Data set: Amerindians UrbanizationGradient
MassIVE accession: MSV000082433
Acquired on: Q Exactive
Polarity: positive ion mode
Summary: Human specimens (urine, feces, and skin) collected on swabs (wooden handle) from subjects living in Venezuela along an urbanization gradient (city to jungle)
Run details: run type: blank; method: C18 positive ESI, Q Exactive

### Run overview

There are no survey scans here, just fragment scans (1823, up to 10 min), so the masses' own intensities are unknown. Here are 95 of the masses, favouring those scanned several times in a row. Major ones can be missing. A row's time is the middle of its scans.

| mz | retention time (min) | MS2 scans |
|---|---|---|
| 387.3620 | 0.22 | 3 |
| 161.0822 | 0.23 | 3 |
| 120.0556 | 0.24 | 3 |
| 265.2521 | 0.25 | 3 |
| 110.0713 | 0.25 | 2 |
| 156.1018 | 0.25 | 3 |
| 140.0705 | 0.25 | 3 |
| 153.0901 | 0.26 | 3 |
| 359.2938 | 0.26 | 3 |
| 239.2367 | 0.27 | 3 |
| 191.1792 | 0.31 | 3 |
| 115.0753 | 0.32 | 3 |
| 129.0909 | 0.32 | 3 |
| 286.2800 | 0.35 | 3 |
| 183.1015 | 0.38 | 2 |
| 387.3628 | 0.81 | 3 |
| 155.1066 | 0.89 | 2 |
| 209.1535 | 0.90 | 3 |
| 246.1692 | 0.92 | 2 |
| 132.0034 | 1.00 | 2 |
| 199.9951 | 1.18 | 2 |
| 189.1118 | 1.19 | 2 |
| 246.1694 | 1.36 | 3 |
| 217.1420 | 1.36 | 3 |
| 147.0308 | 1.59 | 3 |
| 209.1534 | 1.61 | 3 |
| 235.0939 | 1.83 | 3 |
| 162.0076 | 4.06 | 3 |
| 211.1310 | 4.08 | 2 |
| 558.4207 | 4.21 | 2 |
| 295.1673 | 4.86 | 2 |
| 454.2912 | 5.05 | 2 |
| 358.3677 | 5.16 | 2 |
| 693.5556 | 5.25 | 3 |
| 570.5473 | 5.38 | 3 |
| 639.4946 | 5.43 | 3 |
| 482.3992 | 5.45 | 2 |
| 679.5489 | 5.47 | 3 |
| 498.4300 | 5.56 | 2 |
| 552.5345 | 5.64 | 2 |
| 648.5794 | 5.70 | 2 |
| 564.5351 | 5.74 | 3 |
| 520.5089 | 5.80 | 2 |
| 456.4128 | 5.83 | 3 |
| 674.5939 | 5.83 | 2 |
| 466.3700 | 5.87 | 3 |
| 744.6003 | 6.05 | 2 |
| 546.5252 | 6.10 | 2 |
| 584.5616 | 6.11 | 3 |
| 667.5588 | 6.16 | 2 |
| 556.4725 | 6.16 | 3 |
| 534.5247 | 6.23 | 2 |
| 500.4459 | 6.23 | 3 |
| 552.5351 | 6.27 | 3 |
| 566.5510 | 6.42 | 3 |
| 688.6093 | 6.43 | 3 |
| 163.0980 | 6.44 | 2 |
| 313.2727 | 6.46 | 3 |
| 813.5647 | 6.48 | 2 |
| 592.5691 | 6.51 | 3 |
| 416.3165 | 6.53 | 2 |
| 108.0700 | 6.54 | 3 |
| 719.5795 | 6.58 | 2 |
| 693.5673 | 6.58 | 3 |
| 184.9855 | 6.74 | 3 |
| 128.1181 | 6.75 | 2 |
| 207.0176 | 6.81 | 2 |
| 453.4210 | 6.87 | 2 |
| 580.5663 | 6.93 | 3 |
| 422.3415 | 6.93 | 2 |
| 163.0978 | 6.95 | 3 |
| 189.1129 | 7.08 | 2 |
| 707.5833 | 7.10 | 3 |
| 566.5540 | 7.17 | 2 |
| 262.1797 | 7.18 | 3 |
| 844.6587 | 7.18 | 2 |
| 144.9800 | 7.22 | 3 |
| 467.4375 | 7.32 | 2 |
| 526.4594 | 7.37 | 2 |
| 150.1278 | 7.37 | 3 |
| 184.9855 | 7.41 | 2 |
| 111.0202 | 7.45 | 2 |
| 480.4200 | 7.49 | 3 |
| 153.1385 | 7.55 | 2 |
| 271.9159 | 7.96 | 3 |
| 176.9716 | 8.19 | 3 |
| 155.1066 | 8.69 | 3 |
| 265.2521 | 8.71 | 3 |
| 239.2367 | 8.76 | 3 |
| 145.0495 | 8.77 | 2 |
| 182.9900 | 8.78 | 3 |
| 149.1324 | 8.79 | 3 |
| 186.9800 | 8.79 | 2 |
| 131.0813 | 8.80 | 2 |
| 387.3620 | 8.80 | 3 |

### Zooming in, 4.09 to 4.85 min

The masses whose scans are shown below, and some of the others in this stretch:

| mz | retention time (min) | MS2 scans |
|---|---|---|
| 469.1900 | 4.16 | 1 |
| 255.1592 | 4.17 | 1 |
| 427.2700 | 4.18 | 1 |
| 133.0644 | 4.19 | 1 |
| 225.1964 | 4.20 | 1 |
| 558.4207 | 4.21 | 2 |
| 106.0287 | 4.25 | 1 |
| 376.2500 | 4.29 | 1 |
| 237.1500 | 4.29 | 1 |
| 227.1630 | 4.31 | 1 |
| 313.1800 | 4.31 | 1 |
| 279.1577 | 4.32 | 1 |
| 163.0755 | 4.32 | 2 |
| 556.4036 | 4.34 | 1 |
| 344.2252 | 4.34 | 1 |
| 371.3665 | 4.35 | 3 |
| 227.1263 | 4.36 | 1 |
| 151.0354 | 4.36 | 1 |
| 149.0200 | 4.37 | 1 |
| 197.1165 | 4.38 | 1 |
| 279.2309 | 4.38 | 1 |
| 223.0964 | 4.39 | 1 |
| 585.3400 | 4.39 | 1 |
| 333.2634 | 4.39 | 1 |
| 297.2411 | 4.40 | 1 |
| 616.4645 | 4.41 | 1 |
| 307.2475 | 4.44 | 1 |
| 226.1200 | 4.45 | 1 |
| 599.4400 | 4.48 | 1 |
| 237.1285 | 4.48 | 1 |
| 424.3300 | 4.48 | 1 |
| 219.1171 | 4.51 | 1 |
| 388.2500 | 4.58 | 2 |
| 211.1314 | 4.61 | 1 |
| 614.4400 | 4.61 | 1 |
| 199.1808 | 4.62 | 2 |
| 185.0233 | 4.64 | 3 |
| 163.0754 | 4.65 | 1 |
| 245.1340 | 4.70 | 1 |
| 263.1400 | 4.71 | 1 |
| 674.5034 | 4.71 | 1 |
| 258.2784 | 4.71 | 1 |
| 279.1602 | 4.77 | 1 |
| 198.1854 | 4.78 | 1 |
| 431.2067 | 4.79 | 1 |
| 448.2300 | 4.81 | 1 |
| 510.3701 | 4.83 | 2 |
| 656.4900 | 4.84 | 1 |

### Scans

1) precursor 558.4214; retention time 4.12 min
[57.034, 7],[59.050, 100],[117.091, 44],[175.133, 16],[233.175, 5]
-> C27H56O10, seen as [M+NH4]+; assigned to PPG (9), CC(O)COC(C)COC(C)COC(C)COC(C)COC(C)COC(C)COC(C)COC(C)CO. (p = 0.97). Likely class: Organooxygen compounds.
Annotated peaks:
- 57.034 C3H5O+
- 59.050 C3H7O+
- 117.091 C6H13O2+
- 175.133 C9H19O3+
- 233.175 C12H25O4+
Structure candidates for C27H56O10 [M+NH4]+, most likely first:
- PPG (9), CC(O)COC(C)COC(C)COC(C)COC(C)COC(C)COC(C)COC(C)COC(C)CO: 0.97
- something else: 0.03

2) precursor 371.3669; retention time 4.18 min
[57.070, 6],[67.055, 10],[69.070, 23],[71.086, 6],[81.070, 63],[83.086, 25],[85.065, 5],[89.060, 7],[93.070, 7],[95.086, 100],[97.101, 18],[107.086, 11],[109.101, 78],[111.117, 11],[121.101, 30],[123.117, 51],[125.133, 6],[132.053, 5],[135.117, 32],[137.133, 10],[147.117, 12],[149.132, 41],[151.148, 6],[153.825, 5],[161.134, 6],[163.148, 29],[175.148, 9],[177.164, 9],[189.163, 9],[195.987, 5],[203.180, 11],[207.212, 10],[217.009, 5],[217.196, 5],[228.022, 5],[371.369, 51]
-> The ion is C27H47+. (p = 1.00). Likely class: Steroids and steroid derivatives.
Annotated peaks:
- 57.070 C4H9+
- 67.055 C5H7+
- 69.070 C5H9+
- 71.086 C5H11+
- 81.070 C6H9+
- 83.086 C6H11+
- 93.070 C7H9+
- 95.086 C7H11+
- 97.101 C7H13+
- 107.086 C8H11+
- 109.101 C8H13+
- 111.117 C8H15+
- 121.101 C9H13+
- 123.117 C9H15+
- 125.133 C9H17+
- 135.117 C10H15+
- 137.133 C10H17+
- 147.117 C11H15+
- 149.132 C11H17+
- 151.148 C11H19+
- 161.134 C12H17+
- 163.148 C12H19+
- 175.148 C13H19+
- 177.164 C13H21+
- 189.163 C14H21+
- 203.180 C15H23+
- 207.212 C15H27+
- 217.196 C16H25+
- 371.369 C27H47+ (precursor)

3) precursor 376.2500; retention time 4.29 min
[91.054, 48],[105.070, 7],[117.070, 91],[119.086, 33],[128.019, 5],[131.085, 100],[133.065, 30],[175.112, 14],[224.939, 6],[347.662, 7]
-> Low-mass fragments fit 131.085 C10H11+, 119.086 C9H11+, 117.070 C9H9+, 105.070 C8H9+, 91.054 C7H7+. Tentative formulas, best first: C19H38NO4S+ 0.44; C22H34NO4+ 0.19.

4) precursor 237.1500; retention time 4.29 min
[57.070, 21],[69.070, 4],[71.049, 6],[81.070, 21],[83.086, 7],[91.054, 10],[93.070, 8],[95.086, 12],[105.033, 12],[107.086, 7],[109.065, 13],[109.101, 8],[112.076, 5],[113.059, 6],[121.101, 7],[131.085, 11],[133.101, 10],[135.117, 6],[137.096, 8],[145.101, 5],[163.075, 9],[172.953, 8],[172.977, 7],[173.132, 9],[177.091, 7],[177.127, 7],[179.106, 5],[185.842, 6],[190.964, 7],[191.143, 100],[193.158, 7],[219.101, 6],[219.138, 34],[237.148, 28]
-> Likely formula C14H20O3 ([M+H]+, ion C14H21O3+). (p = 0.89).
Annotated peaks:
- 57.070 C4H9+
- 69.070 C5H9+
- 71.049 C4H7O+
- 81.070 C6H9+
- 83.086 C6H11+
- 91.054 C7H7+
- 93.070 C7H9+
- 95.086 C7H11+
- 105.033 C7H5O+
- 107.086 C8H11+
- 109.065 C7H9O+
- 109.101 C8H13+
- 113.059 C6H9O2+
- 121.101 C9H13+
- 131.085 C10H11+
- 133.101 C10H13+
- 135.117 C10H15+
- 137.096 C9H13O+
- 145.101 C11H13+ (loss of C3H8O3)
- 163.075 C10H11O2+ (loss of C4H10O)
- 173.132 C13H17+ (loss of CH2O2 + H2O)
- 177.091 C11H13O2+ (loss of C3H8O)
- 177.127 C12H17O+ (loss of C2H4O2)
- 179.106 C11H15O2+ (loss of C3H6O)
- 191.143 C13H19O+ (loss of CH2O2)
- 193.158 C13H21O+ (loss of CO2)
- 219.138 C14H19O2+ (loss of H2O)
- 237.148 C14H21O3+ (precursor)

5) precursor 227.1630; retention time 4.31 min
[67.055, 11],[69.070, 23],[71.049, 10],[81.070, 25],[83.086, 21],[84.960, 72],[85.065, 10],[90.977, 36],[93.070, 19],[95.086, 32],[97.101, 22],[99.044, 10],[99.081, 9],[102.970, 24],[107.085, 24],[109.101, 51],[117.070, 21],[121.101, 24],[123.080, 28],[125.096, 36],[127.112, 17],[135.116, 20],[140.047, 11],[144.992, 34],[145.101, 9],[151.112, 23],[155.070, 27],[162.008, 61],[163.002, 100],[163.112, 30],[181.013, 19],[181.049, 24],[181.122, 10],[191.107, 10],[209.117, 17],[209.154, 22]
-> Likely formula C13H22O3 ([M+H]+, ion C13H23O3+). A better scan would help confirm this. (p = 0.84).
Annotated peaks:
- 67.055 C5H7+
- 69.070 C5H9+
- 71.049 C4H7O+
- 81.070 C6H9+
- 83.086 C6H11+
- 85.065 C5H9O+
- 93.070 C7H9+
- 95.086 C7H11+
- 97.101 C7H13+
- 99.044 C5H7O2+
- 99.081 C6H11O+
- 107.085 C8H11+
- 109.101 C8H13+
- 117.070 C9H9+
- 121.101 C9H13+
- 123.080 C8H11O+
- 125.096 C8H13O+
- 127.112 C8H15O+
- 135.116 C10H15+ (loss of C3H8O3)
- 145.101 C11H13+
- 151.112 C10H15O+ (loss of C3H8O2)
- 155.070 C8H11O3+ (loss of C5H12)
- 163.112 C11H15O+
- 181.122 C11H17O2+ (loss of C2H6O)
- 209.154 C13H21O2+ (loss of H2O)

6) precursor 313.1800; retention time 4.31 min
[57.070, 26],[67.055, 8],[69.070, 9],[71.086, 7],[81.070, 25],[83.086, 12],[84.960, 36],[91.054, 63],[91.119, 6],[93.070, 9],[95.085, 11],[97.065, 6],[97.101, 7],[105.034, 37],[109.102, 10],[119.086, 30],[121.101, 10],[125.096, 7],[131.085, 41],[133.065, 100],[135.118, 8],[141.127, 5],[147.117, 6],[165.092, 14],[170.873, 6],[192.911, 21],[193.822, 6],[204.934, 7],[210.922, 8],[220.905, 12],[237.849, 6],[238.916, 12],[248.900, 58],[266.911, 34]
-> Likely formula C20H24O3 ([M+H]+, ion C20H25O3+). (p = 0.76).
Annotated peaks:
- 57.070 C4H9+
- 67.055 C5H7+
- 69.070 C5H9+
- 71.086 C5H11+
- 81.070 C6H9+
- 83.086 C6H11+
- 91.054 C7H7+
- 93.070 C7H9+
- 95.085 C7H11+
- 97.065 C6H9O+
- 97.101 C7H13+
- 105.034 C7H5O+
- 109.102 C8H13+
- 119.086 C9H11+
- 121.101 C9H13+
- 125.096 C8H13O+
- 131.085 C10H11+
- 133.065 C9H9O+
- 135.118 C10H15+
- 141.127 C9H17O+
- 147.117 C11H15+
- 165.092 C10H13O2+

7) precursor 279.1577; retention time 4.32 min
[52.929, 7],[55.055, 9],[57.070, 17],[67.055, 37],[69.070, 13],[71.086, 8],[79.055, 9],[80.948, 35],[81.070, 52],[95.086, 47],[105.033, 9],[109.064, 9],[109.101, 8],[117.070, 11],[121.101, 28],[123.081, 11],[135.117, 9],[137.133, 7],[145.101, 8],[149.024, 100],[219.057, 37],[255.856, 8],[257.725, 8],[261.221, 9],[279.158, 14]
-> Likely formula C16H22O4 ([M+H]+, ion C16H23O4+). (p = 0.94). Likely class: Benzene and substituted derivatives.
Annotated peaks:
- 55.055 C4H7+
- 57.070 C4H9+
- 67.055 C5H7+
- 69.070 C5H9+
- 71.086 C5H11+
- 79.055 C6H7+
- 81.070 C6H9+
- 95.086 C7H11+
- 105.033 C7H5O+
- 109.064 C7H9O+
- 109.101 C8H13+
- 117.070 C9H9+
- 121.101 C9H13+
- 123.081 C8H11O+
- 135.117 C10H15+
- 137.133 C10H17+
- 145.101 C11H13+
- 149.024 C8H5O3+
- 279.158 C16H23O4+ (precursor)

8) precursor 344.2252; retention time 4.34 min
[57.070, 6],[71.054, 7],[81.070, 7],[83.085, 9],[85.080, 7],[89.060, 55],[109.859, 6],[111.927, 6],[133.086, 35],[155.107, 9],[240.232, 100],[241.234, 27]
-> Best ion formula, uncertain: C14H34NO8+. A better scan would help confirm this. Much of the strong signal is not assigned to this ion.

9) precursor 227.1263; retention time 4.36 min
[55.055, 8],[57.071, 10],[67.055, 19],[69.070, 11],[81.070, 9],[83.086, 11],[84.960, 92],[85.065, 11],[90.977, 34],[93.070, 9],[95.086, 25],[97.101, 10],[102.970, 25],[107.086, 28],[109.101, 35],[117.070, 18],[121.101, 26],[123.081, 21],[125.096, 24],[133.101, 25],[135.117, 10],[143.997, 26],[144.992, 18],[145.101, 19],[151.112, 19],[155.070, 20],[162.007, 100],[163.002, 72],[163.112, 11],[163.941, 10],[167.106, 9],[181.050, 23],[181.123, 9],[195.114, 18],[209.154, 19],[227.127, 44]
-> Best ion formula, uncertain: C12H19O4+. A better scan would help confirm this. Much of the strong signal is not assigned to this ion.

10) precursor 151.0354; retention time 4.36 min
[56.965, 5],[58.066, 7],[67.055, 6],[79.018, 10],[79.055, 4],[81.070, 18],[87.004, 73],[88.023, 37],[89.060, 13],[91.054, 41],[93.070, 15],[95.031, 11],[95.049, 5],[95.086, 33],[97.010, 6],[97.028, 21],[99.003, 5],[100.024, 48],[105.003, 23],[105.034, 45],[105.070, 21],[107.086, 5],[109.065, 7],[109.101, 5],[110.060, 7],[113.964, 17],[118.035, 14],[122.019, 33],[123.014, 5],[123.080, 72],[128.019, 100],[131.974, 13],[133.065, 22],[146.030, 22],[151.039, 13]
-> Low-mass fragments fit 67.055 C5H7+.

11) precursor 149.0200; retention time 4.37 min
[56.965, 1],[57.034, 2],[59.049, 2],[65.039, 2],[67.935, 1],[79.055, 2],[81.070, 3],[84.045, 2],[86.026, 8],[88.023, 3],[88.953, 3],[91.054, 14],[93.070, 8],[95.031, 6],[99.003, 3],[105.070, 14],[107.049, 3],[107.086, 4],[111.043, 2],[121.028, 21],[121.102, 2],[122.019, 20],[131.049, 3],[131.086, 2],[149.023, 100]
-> Low-mass fragments fit 65.039 C5H5+, 57.034 C3H5O+.

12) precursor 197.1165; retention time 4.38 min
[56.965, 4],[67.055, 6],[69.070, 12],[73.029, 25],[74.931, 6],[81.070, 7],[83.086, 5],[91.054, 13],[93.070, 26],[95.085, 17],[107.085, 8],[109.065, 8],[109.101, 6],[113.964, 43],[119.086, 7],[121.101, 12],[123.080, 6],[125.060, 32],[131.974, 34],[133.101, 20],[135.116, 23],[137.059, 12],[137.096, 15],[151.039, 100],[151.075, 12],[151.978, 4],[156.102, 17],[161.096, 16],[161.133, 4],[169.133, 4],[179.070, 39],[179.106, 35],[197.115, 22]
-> Best ion formula, uncertain: C11H17O3+. (p = 0.83).
Annotated peaks:
- 67.055 C5H7+
- 69.070 C5H9+
- 73.029 C3H5O2+
- 81.070 C6H9+
- 83.086 C6H11+
- 91.054 C7H7+
- 93.070 C7H9+
- 95.085 C7H11+
- 107.085 C8H11+ (loss of C3H6O3)
- 109.065 C7H9O+ (loss of C4H8O2)
- 109.101 C8H13+ (loss of C3H4O3)
- 119.086 C9H11+ (loss of C2H6O3)
- 121.101 C9H13+ (loss of C2H4O3)
- 123.080 C8H11O+ (loss of C3H6O2)
- 125.060 C7H9O2+ (loss of C4H8O)
- 133.101 C10H13+ (loss of CH2O2 + H2O)
- 135.116 C10H15+ (loss of CH2O3)
- 137.059 C8H9O2+ (loss of C3H8O)
- 137.096 C9H13O+ (loss of C2H4O2)
- 151.075 C9H11O2+ (loss of C2H6O)
- 161.096 C11H13O+ (loss of 2 H2O)
- 179.106 C11H15O2+ (loss of H2O)
- 197.115 C11H17O3+ (precursor)
Structure candidates for C11H16O3 [M+H]+, most likely first:
- Loliolide, CC1(C)CC(O)CC2(C)OC(=O)C=C12: 0.11
- something else: 0.89

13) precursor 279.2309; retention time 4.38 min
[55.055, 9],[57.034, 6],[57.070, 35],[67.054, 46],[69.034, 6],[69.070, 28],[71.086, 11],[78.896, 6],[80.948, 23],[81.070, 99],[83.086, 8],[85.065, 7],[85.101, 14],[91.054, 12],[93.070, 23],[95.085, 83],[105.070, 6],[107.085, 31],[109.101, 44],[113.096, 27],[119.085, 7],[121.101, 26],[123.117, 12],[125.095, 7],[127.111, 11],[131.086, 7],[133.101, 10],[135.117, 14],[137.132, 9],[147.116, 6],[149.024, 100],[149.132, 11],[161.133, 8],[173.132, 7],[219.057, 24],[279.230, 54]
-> The ion is C18H31O2+. (p = 1.00). Likely class: Fatty Acyls.
Annotated peaks:
- 55.055 C4H7+
- 57.034 C3H5O+
- 57.070 C4H9+
- 67.054 C5H7+
- 69.034 C4H5O+
- 69.070 C5H9+
- 71.086 C5H11+
- 81.070 C6H9+
- 83.086 C6H11+
- 85.065 C5H9O+
- 85.101 C6H13+
- 91.054 C7H7+
- 93.070 C7H9+
- 95.085 C7H11+
- 105.070 C8H9+
- 107.085 C8H11+
- 109.101 C8H13+
- 113.096 C7H13O+
- 119.085 C9H11+
- 121.101 C9H13+
- 123.117 C9H15+
- 125.095 C8H13O+
- 127.111 C8H15O+
- 131.086 C10H11+
- 133.101 C10H13+
- 135.117 C10H15+
- 137.132 C10H17+
- 147.116 C11H15+
- 149.132 C11H17+
- 161.133 C12H17+
- 279.230 C18H31O2+ (precursor)

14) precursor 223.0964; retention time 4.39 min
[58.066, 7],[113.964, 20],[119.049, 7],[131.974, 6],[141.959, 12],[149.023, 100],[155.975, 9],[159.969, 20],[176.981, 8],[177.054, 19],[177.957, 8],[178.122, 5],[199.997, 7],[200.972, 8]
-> [M+H]+ of C12H14O4; probably Diethyl phthalate, CCOC(=O)c1ccccc1C(=O)OCC or a near isomer. (p = 0.87). Likely class: Benzene and substituted derivatives.
Annotated peaks:
- 119.049 C8H7O+
- 149.023 C8H5O3+ (loss of C4H10O)
- 177.054 C10H9O3+ (loss of C2H6O)
Structure candidates for C12H14O4 [M+H]+, most likely first:
- Diethyl phthalate, CCOC(=O)c1ccccc1C(=O)OCC: 0.46
- something else: 0.54

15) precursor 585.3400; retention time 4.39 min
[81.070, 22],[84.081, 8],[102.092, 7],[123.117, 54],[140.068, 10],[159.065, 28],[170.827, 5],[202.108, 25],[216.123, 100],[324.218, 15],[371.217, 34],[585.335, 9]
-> Best ion formula, uncertain: C29H49N2O10+. (p = 0.58).
Annotated peaks:
- 81.070 C6H9+
- 84.081 C5H10N+
- 102.092 C5H12NO+
- 123.117 C9H15+
- 159.065 C7H11O4+
- 202.108 C9H16NO4+
- 216.123 C10H18NO4+
- 324.218 C18H30NO4+
- 371.217 C18H31N2O6+
- 585.335 C29H49N2O10+ (precursor)

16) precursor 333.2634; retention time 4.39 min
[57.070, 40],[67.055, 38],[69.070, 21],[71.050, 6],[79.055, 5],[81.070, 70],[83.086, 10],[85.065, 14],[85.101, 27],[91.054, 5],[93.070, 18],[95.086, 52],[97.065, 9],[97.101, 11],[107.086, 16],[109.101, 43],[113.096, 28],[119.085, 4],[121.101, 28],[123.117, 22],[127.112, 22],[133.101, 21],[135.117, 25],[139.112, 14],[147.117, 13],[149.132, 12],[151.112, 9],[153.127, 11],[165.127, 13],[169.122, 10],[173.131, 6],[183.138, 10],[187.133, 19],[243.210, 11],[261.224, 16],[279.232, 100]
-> Likely formula C18H36O5 ([M+H]+, ion C18H37O5+). (p = 0.98). Likely class: Fatty Acyls.
Annotated peaks:
- 57.070 C4H9+
- 67.055 C5H7+
- 69.070 C5H9+
- 71.050 C4H7O+
- 79.055 C6H7+
- 81.070 C6H9+
- 83.086 C6H11+
- 85.065 C5H9O+
- 85.101 C6H13+
- 91.054 C7H7+
- 93.070 C7H9+
- 95.086 C7H11+
- 97.065 C6H9O+
- 97.101 C7H13+
- 107.086 C8H11+
- 109.101 C8H13+
- 113.096 C7H13O+
- 119.085 C9H11+
- 121.101 C9H13+
- 123.117 C9H15+
- 127.112 C8H15O+
- 133.101 C10H13+
- 135.117 C10H15+
- 139.112 C9H15O+
- 147.117 C11H15+
- 149.132 C11H17+
- 151.112 C10H15O+
- 153.127 C10H17O+
- 165.127 C11H17O+
- 169.122 C10H17O2+
- 183.138 C11H19O2+
- 187.133 C10H19O3+
- 243.210 C18H27+
- 279.232 C18H31O2+ (loss of 3 H2O)
Structure candidates for C18H36O5 [M+H]+, most likely first:
- 9,11,12-trihydroxyoctadecanoic acid, CCCCCCC(O)C(O)CC(O)CCCCCCCC(=O)O: 0.09
- 10,11,12-trihydroxyoctadecanoic acid, CCCCCCC(O)C(O)C(O)CCCCCCCCC(=O)O: 0.06
- 9,10,12-trihydroxyoctadecanoic acid, CCCCCCC(O)CC(O)C(O)CCCCCCCC(=O)O: 0.05
- something else: 0.80

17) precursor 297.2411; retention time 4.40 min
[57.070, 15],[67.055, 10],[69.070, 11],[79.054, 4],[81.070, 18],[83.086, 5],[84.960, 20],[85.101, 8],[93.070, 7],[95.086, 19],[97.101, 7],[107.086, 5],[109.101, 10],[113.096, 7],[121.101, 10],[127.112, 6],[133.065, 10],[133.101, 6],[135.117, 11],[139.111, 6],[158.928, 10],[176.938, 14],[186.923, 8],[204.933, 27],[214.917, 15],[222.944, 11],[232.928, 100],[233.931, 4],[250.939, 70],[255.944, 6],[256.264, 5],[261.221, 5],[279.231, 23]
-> The ion is C18H33O3+. Much of the strong signal is not assigned to this ion.

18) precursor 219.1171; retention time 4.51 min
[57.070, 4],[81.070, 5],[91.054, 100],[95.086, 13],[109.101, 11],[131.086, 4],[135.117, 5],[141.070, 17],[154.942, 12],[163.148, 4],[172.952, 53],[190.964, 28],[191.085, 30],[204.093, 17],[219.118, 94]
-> The ion is C17H15+. This ion alone may not settle the call. (p = 0.91).
Annotated peaks:
- 81.070 C6H9+
- 91.054 C7H7+
- 131.086 C10H11+ (loss of C7H4)
- 141.070 C11H9+ (loss of C6H6)
- 191.085 C15H11+ (loss of C2H4)
- 204.093 C16H12+•
- 219.118 C17H15+ (precursor)

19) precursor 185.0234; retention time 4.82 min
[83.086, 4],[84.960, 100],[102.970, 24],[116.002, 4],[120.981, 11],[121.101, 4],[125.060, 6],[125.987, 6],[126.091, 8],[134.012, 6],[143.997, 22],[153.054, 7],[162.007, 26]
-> Likely calcium adduct ion: CaC5H9N2O3+. (p = 0.93)

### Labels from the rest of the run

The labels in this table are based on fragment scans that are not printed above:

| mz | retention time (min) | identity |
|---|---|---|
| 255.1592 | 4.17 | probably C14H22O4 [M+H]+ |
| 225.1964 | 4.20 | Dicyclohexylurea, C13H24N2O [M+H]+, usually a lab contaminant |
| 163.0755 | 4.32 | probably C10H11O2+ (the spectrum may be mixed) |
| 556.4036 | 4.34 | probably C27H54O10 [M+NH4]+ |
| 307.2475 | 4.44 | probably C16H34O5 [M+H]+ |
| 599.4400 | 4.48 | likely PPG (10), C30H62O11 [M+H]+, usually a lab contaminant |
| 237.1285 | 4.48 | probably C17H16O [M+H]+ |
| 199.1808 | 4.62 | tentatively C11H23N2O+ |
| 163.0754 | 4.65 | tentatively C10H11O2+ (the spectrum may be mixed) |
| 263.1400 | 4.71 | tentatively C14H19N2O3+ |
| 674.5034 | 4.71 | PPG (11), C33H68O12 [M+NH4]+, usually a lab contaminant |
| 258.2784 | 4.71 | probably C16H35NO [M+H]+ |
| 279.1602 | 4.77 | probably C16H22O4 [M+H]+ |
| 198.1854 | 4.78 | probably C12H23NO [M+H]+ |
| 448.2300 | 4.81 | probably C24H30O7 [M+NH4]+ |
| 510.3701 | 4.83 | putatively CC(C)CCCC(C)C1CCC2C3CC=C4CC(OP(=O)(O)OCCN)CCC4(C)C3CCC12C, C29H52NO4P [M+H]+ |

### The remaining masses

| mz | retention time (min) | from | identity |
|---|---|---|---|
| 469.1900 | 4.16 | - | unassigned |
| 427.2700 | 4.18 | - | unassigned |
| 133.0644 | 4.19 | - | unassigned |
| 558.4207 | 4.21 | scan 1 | PPG (9), C27H56O10 [M+NH4]+, usually a lab contaminant |
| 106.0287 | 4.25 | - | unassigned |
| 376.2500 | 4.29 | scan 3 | unassigned |
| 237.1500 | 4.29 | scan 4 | probably C14H20O3 [M+H]+ |
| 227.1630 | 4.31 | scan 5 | probably C13H22O3 [M+H]+ |
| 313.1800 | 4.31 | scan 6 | probably C20H24O3 [M+H]+ |
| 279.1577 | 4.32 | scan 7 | probably C16H22O4 [M+H]+ |
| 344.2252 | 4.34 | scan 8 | tentatively C14H34NO8+ (the spectrum may be mixed) |
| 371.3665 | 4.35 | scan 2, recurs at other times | C27H47+ (perhaps background, or a peak's tail) |
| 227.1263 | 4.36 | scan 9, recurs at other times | tentatively C12H19O4+ (the spectrum may be mixed) (perhaps background, or a peak's tail) |
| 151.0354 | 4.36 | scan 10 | unassigned |
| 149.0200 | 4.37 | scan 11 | unassigned |
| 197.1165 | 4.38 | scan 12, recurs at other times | tentatively C11H17O3+ (perhaps background, or a peak's tail) |
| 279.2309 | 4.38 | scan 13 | C18H31O2+ |
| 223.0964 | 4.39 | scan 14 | likely Diethyl phthalate or an isomer, C12H14O4 [M+H]+, usually a lab contaminant |
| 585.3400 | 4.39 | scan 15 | tentatively C29H49N2O10+ |
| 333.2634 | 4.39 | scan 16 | probably C18H36O5 [M+H]+ |
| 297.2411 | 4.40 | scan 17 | probably C18H33O3+ (the spectrum may be mixed) |
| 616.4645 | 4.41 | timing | probably [M+NH4]+ of the molecule that gives 599.4400 (likely PPG (10)), usually a lab contaminant |
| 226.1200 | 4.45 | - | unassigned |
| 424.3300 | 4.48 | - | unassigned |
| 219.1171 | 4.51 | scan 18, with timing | probably [M+H-H2O]+ of the molecule that gives 237.1285 (C17H16O) |
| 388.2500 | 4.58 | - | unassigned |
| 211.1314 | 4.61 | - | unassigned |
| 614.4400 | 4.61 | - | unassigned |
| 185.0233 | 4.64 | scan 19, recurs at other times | probably a calcium adduct ion (perhaps background, or a peak's tail) |
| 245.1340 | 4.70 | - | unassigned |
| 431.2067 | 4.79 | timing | probably [M+H]+ of the molecule that gives 448.2300 (C24H30O7) |
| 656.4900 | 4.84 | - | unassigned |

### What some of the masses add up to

- At 4.48 min, 2 masses probably come from one molecule, likely PPG (10) (C30H62O11), usually a lab contaminant: 599.4400 [M+H]+ and 616.4645 [M+NH4]+.
- At 4.48 min, 2 masses probably come from one molecule, C17H16O: 237.1285 [M+H]+ and 219.1171 [M+H-H2O]+.
- At 4.81 min, 2 masses probably come from one molecule, C24H30O7: 448.2300 [M+NH4]+ and 431.2067 [M+H]+.